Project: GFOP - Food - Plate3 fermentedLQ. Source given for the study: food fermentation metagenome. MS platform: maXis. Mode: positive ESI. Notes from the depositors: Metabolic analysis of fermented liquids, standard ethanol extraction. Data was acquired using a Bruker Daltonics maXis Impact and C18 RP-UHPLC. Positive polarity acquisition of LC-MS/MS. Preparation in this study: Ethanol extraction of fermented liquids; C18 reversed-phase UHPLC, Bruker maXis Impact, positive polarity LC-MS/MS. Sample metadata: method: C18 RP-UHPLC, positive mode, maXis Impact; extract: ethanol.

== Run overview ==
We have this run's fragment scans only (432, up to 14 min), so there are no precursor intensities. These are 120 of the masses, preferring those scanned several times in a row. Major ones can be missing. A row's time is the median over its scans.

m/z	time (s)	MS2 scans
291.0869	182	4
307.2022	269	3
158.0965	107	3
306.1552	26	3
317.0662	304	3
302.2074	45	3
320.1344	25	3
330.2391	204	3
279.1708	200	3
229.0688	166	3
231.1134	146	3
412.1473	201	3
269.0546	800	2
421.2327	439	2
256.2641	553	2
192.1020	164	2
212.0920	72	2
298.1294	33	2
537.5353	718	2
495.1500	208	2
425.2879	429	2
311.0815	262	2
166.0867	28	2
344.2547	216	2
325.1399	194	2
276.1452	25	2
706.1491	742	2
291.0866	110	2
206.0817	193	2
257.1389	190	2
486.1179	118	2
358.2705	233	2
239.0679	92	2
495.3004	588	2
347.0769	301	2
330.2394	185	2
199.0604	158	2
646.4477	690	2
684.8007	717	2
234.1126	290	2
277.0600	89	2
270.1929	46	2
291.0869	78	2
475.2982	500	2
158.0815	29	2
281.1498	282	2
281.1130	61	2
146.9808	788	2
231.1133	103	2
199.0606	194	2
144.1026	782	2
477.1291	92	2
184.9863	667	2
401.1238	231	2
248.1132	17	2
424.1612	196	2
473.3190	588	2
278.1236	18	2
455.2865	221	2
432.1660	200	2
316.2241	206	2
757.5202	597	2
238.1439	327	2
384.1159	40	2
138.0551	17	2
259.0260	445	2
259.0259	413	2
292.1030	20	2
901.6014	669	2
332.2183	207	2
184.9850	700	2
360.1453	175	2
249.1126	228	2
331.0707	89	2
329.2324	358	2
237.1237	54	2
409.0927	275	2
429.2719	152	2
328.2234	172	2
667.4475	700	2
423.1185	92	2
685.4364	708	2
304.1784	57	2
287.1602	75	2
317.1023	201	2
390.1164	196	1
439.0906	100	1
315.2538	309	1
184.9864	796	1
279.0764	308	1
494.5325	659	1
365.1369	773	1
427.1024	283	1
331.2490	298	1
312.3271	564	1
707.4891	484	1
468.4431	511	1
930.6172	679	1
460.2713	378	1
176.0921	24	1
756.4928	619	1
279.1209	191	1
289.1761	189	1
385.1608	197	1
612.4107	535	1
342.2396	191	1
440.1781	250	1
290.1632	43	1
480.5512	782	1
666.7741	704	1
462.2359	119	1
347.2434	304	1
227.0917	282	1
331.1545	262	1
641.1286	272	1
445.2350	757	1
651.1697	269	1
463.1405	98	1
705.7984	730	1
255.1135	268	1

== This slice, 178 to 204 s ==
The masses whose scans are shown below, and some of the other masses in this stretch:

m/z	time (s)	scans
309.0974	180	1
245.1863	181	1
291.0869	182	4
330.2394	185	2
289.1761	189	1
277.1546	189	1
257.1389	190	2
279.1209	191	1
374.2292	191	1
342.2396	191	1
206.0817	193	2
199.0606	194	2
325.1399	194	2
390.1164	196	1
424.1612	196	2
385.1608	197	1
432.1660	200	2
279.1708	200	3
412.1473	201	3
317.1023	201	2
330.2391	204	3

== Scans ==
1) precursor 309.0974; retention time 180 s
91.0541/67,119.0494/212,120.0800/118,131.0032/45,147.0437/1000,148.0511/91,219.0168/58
Precursor loses C6H10O5 to 147.0437. Fragments with one fitting formula: 91.0541 C7H7+.

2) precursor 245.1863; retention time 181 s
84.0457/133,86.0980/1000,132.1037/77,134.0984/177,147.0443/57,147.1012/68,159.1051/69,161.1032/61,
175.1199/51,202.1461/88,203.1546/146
Tentative composition C12H25N2O3+. Some main peaks are unassigned, so the spectrum may be mixed.

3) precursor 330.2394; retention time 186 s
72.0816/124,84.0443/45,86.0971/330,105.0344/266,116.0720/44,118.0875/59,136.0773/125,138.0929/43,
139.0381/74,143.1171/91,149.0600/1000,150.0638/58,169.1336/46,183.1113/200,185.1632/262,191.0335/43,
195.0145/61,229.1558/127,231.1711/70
Ion C16H32N3O4+, likely [M+H]+ of C16H31N3O4; structure open. A better scan would help confirm this.
Candidates for C16H31N3O4 [M+H]+, with the chance of each:
Leu-Val-Val, CC(C)CC(N)C(=O)NC(C(=O)NC(C(=O)O)C(C)C)C(C)C, p=10%
Ile-Val-Val, CCC(C)C(N)C(=O)NC(C(=O)NC(C(=O)O)C(C)C)C(C)C, p=5%
Val-Ile-Val, CCC(C)C(NC(=O)C(N)C(C)C)C(=O)NC(C(=O)O)C(C)C, p=4%
Val-Leu-Val, CC(C)CC(NC(=O)C(N)C(C)C)C(=O)NC(C(=O)O)C(C)C, p=3%
other, p=78%
Peak assignments:
m/z 72.0816 C4H10N+
m/z 84.0443 C4H6NO+
m/z 86.0971 C5H12N+
m/z 105.0344 C7H5O+
m/z 116.0720 C5H10NO2+
m/z 118.0875 C5H12NO2+
m/z 149.0600 C9H9O2+
m/z 169.1336 C9H17N2O+ loss of C7H15NO3
m/z 229.1558 C11H21N2O3+ loss of C5H11NO
m/z 231.1711 C11H23N2O3+ loss of C5H9NO

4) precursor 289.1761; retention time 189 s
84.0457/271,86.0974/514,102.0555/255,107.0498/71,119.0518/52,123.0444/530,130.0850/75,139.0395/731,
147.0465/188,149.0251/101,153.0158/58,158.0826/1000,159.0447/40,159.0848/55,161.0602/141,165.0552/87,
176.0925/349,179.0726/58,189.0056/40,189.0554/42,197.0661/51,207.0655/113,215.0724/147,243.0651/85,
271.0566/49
Ion C13H25N2O5+, likely [M+H]+ of C13H24N2O5; structure open. Likely class: Carboxylic acids and derivatives. A better scan would help confirm this.
Candidates for C13H24N2O5 [M+H]+, with the chance of each:
CCOC(=O)C(CCC(=O)O)NC(=O)C(N)C(C)CC (in silico), p=11%
other, p=89%
Peak assignments:
m/z 84.0457 C4H6NO+
m/z 86.0974 C5H12N+
m/z 102.0555 C4H8NO2+ loss of C9H17NO3
m/z 107.0498 C7H7O+
m/z 123.0444 C7H7O2+
m/z 139.0395 C7H7O3+
m/z 158.0826 C7H12NO3+ loss of C6H13NO2
m/z 159.0447 C10H7O2+
m/z 161.0602 C10H9O2+
m/z 176.0925 C7H14NO4+ loss of C6H11NO

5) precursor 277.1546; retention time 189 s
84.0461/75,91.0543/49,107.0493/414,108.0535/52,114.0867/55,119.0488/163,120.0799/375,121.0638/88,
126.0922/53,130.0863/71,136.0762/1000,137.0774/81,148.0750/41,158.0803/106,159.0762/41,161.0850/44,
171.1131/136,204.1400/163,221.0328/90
[M+H]+ of C15H20N2O3; a weak lead is Cyclo(Tyr-Leu), CC(C)CC1NC(=O)C(Cc2ccc(O)cc2)NC1=O or something close to it. Likely class: Carboxylic acids and derivatives.
Candidates for C15H20N2O3 [M+H]+, with the chance of each:
Cyclo(Tyr-Leu), CC(C)CC1NC(=O)C(Cc2ccc(O)cc2)NC1=O, p=48%
CCC(C)C1NC(=O)C(Cc2ccc(O)cc2)NC1=O, p=9%
other, p=43%
Peak assignments:
m/z 91.0543 C7H7+ loss of C8H14N2O3
m/z 107.0493 C7H7O+ loss of C8H14N2O2
m/z 119.0488 C8H7O+ loss of C7H14N2O2
m/z 126.0922 C7H12NO+ loss of C8H9NO2
m/z 130.0863 C6H12NO2+ loss of C9H9NO
m/z 136.0762 C8H10NO+ loss of C7H11NO2
m/z 159.0762 C6H11N2O3+ loss of C9H10
m/z 171.1131 C8H15N2O2+ loss of C7H6O

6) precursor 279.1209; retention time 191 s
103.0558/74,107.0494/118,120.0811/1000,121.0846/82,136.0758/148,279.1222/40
Fragments with one fitting formula: 120.0811 C8H10N+, 107.0494 C7H7O+. Often a marker: 120.0811 (phenylalanine immonium); isomers are possible.

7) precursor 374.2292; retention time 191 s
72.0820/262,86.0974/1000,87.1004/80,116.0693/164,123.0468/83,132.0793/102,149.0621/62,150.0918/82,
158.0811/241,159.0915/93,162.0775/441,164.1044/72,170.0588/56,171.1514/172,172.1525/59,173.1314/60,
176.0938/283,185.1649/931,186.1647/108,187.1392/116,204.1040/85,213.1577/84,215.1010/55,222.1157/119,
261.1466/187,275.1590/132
Ion C17H32N3O6+, likely [M+H]+ of C17H31N3O6; structure open.
Peak assignments:
m/z 86.0974 C5H12N+
m/z 150.0918 C9H12NO+
m/z 158.0811 C7H12NO3+
m/z 159.0915 C10H11N2+
m/z 162.0775 C6H12NO4+
m/z 164.1044 C5H14N3O3+
m/z 185.1649 C10H21N2O+ loss of C7H11NO5

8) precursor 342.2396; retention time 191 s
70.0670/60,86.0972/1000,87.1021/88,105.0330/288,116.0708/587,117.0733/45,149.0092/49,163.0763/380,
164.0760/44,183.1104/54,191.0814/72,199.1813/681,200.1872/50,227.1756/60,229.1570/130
[M+H]+ of C17H31N3O4; a weak lead is Ile-Ile-Pro, CCC(C)C(N)C(=O)NC(C(=O)N1CCCC1C(=O)O)C(C)CC or something close to it. Likely class: Carboxylic acids and derivatives.
Candidates for C17H31N3O4 [M+H]+, with the chance of each:
Ile-Ile-Pro, CCC(C)C(N)C(=O)NC(C(=O)N1CCCC1C(=O)O)C(C)CC, p=24%
Ile-Leu-Pro, CCC(C)C(N)C(=O)NC(CC(C)C)C(=O)N1CCCC1C(=O)O, p=8%
Leu-Ile-Pro, CCC(C)C(NC(=O)C(N)CC(C)C)C(=O)N1CCCC1C(=O)O, p=5%
Leu-Leu-Pro, CC(C)CC(N)C(=O)NC(CC(C)C)C(=O)N1CCCC1C(=O)O, p=5%
other, p=58%
Peak assignments:
m/z 86.0972 C5H12N+
m/z 105.0330 C7H5O+
m/z 116.0708 C5H10NO2+
m/z 163.0763 C10H11O2+
m/z 199.1813 C11H23N2O+ loss of C6H9NO3
m/z 227.1756 C12H23N2O2+ loss of C5H9NO2

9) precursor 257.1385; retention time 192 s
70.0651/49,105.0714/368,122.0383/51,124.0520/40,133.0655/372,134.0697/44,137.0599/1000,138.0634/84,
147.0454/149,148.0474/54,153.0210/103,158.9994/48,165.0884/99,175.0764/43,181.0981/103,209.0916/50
Ion C13H21O5+, likely [M+H]+ of C13H20O5; structure open. A better scan would help confirm this.
Candidates for C13H20O5 [M+H]+, with the chance of each:
2-[4-(3-Hydroxypropyl)-2-methoxyphenoxy]-1,3-propanediol, COc1cc(CCCO)ccc1OC(CO)CO, p=45%
other, p=55%
Peak assignments:
m/z 133.0655 C9H9O+
m/z 137.0599 C8H9O2+ loss of C5H12O3
m/z 175.0764 C11H11O2+

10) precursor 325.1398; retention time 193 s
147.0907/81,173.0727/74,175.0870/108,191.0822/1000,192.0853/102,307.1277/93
Tentative composition C15H21N2O6+. The call may need more than this one scan.
Candidates for C15H20N2O6 [M+H]+, with the chance of each:
Quinoxalinedione + 2Methyl +, Cc1cc2[nH]c(=O)c(=O)n(CC(O)C(O)C(O)CO)c2cc1C, p=40%
other, p=60%
Peak assignments:
m/z 175.0870 C10H11N2O+ loss of C5H10O5
m/z 191.0822 C10H11N2O2+ loss of C5H10O4

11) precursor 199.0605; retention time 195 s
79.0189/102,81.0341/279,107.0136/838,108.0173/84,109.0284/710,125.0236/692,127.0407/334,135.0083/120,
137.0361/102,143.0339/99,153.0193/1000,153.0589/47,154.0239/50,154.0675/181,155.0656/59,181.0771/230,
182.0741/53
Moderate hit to Ethyl gallate, CCOC(=O)c1cc(O)c(O)c(O)c1; C9H10O5 as [M+H]+. The formula is firmer than the structure. Compound class: Benzenoids / Benzene and substituted derivatives.
Peak assignments:
m/z 79.0189 C5H3O+ loss of C4H8O4
m/z 81.0341 C5H5O+ loss of C4H6O4
m/z 109.0284 C6H5O2+ loss of C3H6O3
m/z 125.0236 C6H5O3+ loss of C3H6O2
m/z 143.0339 C6H7O4+ loss of C3H4O
m/z 153.0193 C7H5O4+ loss of C2H6O

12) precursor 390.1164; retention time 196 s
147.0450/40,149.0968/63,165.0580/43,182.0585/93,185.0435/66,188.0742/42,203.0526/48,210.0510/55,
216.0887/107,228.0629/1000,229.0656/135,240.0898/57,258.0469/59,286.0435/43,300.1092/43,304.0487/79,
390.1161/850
Ion C17H21NNaO8+, likely [M+Na]+ of C17H21NO8; structure open. Likely class: Indoles and derivatives.
Candidates for C17H21NO8 [M+Na]+, with the chance of each:
O=C(O)C(Cc1c[nH]c2ccccc12)OC1OC(CO)C(O)C(O)C1O (in silico), p=15%
other, p=85%
Peak assignments:
m/z 147.0450 C9H7O2+
m/z 149.0968 C10H13O+
m/z 182.0585 C10H9NNaO+
m/z 185.0435 C6H10NaO5+
m/z 203.0526 C6H12NaO6+ loss of C11H9NO2
m/z 228.0629 C11H11NNaO3+ loss of C6H10O5
m/z 300.1092 C13H18NO7+ loss of C4H3NaO
m/z 390.1161 C17H21NNaO8+ (precursor)

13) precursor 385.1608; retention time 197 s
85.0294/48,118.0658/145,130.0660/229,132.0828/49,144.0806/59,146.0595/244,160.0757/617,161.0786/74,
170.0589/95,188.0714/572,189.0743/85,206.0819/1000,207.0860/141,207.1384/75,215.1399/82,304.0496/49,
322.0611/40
Appears at about the same time as scan 12, and together they fit one molecule, C17H21NO8, as [M+Na]+ there and [M+NH4]+ here. The ion is then C17H25N2O8+.
Candidates for C17H21NO8 [M+NH4]+, with the chance of each:
O=C(O)C(Cc1c[nH]c2ccccc12)OC1OC(CO)C(O)C(O)C1O (in silico), p=12%
other, p=88%
Peak assignments:
m/z 85.0294 C4H5O2+
m/z 118.0658 C8H8N+
m/z 130.0660 C9H8N+
m/z 144.0806 C10H10N+
m/z 160.0757 C10H10NO+
m/z 188.0714 C11H10NO2+ loss of C6H15NO6
m/z 206.0819 C11H12NO3+ loss of C6H13NO5
m/z 207.1384 C13H19O2+ loss of C4H6N2O6
m/z 215.1399 C10H19N2O3+ loss of C7H6O5

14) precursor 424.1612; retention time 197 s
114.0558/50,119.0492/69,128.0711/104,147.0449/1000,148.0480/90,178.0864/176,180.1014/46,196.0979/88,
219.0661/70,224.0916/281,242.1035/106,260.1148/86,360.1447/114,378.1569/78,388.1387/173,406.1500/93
Ion C20H26NO9+, likely [M+H]+ of C20H25NO9; structure open.
Candidates for C20H25NO9 [M+H]+, with the chance of each:
O=C(C=Cc1ccc(O)cc1)OCC1OC(O)(CN2CCCC2C(=O)O)C(O)C1O (in silico), p=10%
O=C(C=Cc1ccc(O)cc1)OC1COC(O)(CN2CCCC2C(=O)O)C(O)C1O (in silico), p=4%
other, p=86%
Peak assignments:
m/z 114.0558 C5H8NO2+
m/z 119.0492 C8H7O+
m/z 128.0711 C6H10NO2+
m/z 147.0449 C9H7O2+
m/z 178.0864 C10H12NO2+
m/z 196.0979 C10H14NO3+
m/z 219.0661 C12H11O4+
m/z 224.0916 C11H14NO4+
m/z 242.1035 C11H16NO5+ loss of C9H10O4
m/z 260.1148 C11H18NO6+ loss of C9H8O3
m/z 360.1447 C19H22NO6+ loss of CH2O2 + H2O
m/z 378.1569 C19H24NO7+ loss of CH2O2
m/z 388.1387 C20H22NO7+ loss of 2 H2O
m/z 406.1500 C20H24NO8+ loss of H2O

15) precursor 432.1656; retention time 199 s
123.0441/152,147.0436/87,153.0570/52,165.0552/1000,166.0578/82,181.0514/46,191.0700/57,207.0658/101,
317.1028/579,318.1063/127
Tentative composition C22H26NO8+.
Peak assignments:
m/z 123.0441 C7H7O2+
m/z 147.0436 C9H7O2+
m/z 165.0552 C9H9O3+
m/z 191.0700 C11H11O3+
m/z 207.0658 C11H11O4+
m/z 317.1028 C17H17O6+ loss of C5H9NO2

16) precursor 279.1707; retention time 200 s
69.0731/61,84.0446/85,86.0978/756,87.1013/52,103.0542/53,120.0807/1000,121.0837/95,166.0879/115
H-Leu-Phe-OH, C15H22N2O3, [M+H]+, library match (level 2). SMILES CC(C)CC(N)C(=O)NC(Cc1ccccc1)C(=O)O Stereochemistry is not determined. (Organic acids and derivatives > Carboxylic acids and derivatives).
Peak assignments:
m/z 103.0542 C8H7+ loss of C7H16N2O3
m/z 120.0807 C8H10N+ loss of C7H13NO3

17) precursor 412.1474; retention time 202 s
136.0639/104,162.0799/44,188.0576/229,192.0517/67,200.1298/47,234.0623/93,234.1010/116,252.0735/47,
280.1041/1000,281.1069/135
Ion C16H22N5O8+, likely [M+H]+ of C16H21N5O8; structure open. Likely class: Purine nucleosides.
Candidates for C16H21N5O8 [M+H]+, with the chance of each:
CCOC(=O)CC(Nc1ncnc2c1ncn2C1OC(CO)C(O)C1O)C(=O)O (in silico), p=17%
CCOC(=O)C(CC(=O)O)Nc1ncnc2c1ncn2C1OC(CO)C(O)C1O (in silico), p=5%
other, p=78%
Peak assignments:
m/z 136.0639 C7H8N2O+•
m/z 188.0576 C8H6N5O+
m/z 234.1010 C12H14N2O3+•
m/z 252.0735 C9H10N5O4+ loss of C7H12O4

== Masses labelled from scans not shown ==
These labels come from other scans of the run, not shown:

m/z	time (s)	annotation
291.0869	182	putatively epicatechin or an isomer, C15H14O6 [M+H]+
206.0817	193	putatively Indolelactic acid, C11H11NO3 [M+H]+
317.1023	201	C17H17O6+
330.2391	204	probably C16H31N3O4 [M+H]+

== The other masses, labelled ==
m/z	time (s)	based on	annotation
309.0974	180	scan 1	not assigned
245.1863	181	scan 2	tentatively C12H25N2O3+ (the spectrum may be mixed)
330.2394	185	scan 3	probably C16H31N3O4 [M+H]+
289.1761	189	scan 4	probably C13H24N2O5 [M+H]+
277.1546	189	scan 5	tentatively Cyclo(Tyr-Leu) or an isomer, C15H20N2O3 [M+H]+
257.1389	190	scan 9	probably C13H20O5 [M+H]+
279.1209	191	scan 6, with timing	probably [M+Na]+ of the molecule that gives 257.1389 (C13H20O5)
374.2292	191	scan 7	probably C17H31N3O6 [M+H]+
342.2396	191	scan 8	tentatively Ile-Ile-Pro or an isomer, C17H31N3O4 [M+H]+
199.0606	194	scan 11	tentatively Ethyl gallate or an isomer, C9H10O5 [M+H]+
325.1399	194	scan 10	tentatively C15H21N2O6+
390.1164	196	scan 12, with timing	probably [M+Na]+ of the molecule that gives 385.1608 (C17H21NO8)
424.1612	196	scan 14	probably C20H25NO9 [M+H]+
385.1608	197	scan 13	probably C17H21NO8 [M+NH4]+
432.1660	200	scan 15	tentatively C22H26NO8+
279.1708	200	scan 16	putatively H-Leu-Phe-OH or an isomer, C15H22N2O3 [M+H]+
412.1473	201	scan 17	probably C16H21N5O8 [M+H]+

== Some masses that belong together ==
- At 190 s, 2 masses probably come from one molecule, C13H20O5: 257.1389 [M+H]+ and 279.1209 [M+Na]+.
- At 197 s, 2 masses probably come from one molecule, C17H21NO8: 385.1608 [M+NH4]+ and 390.1164 [M+Na]+.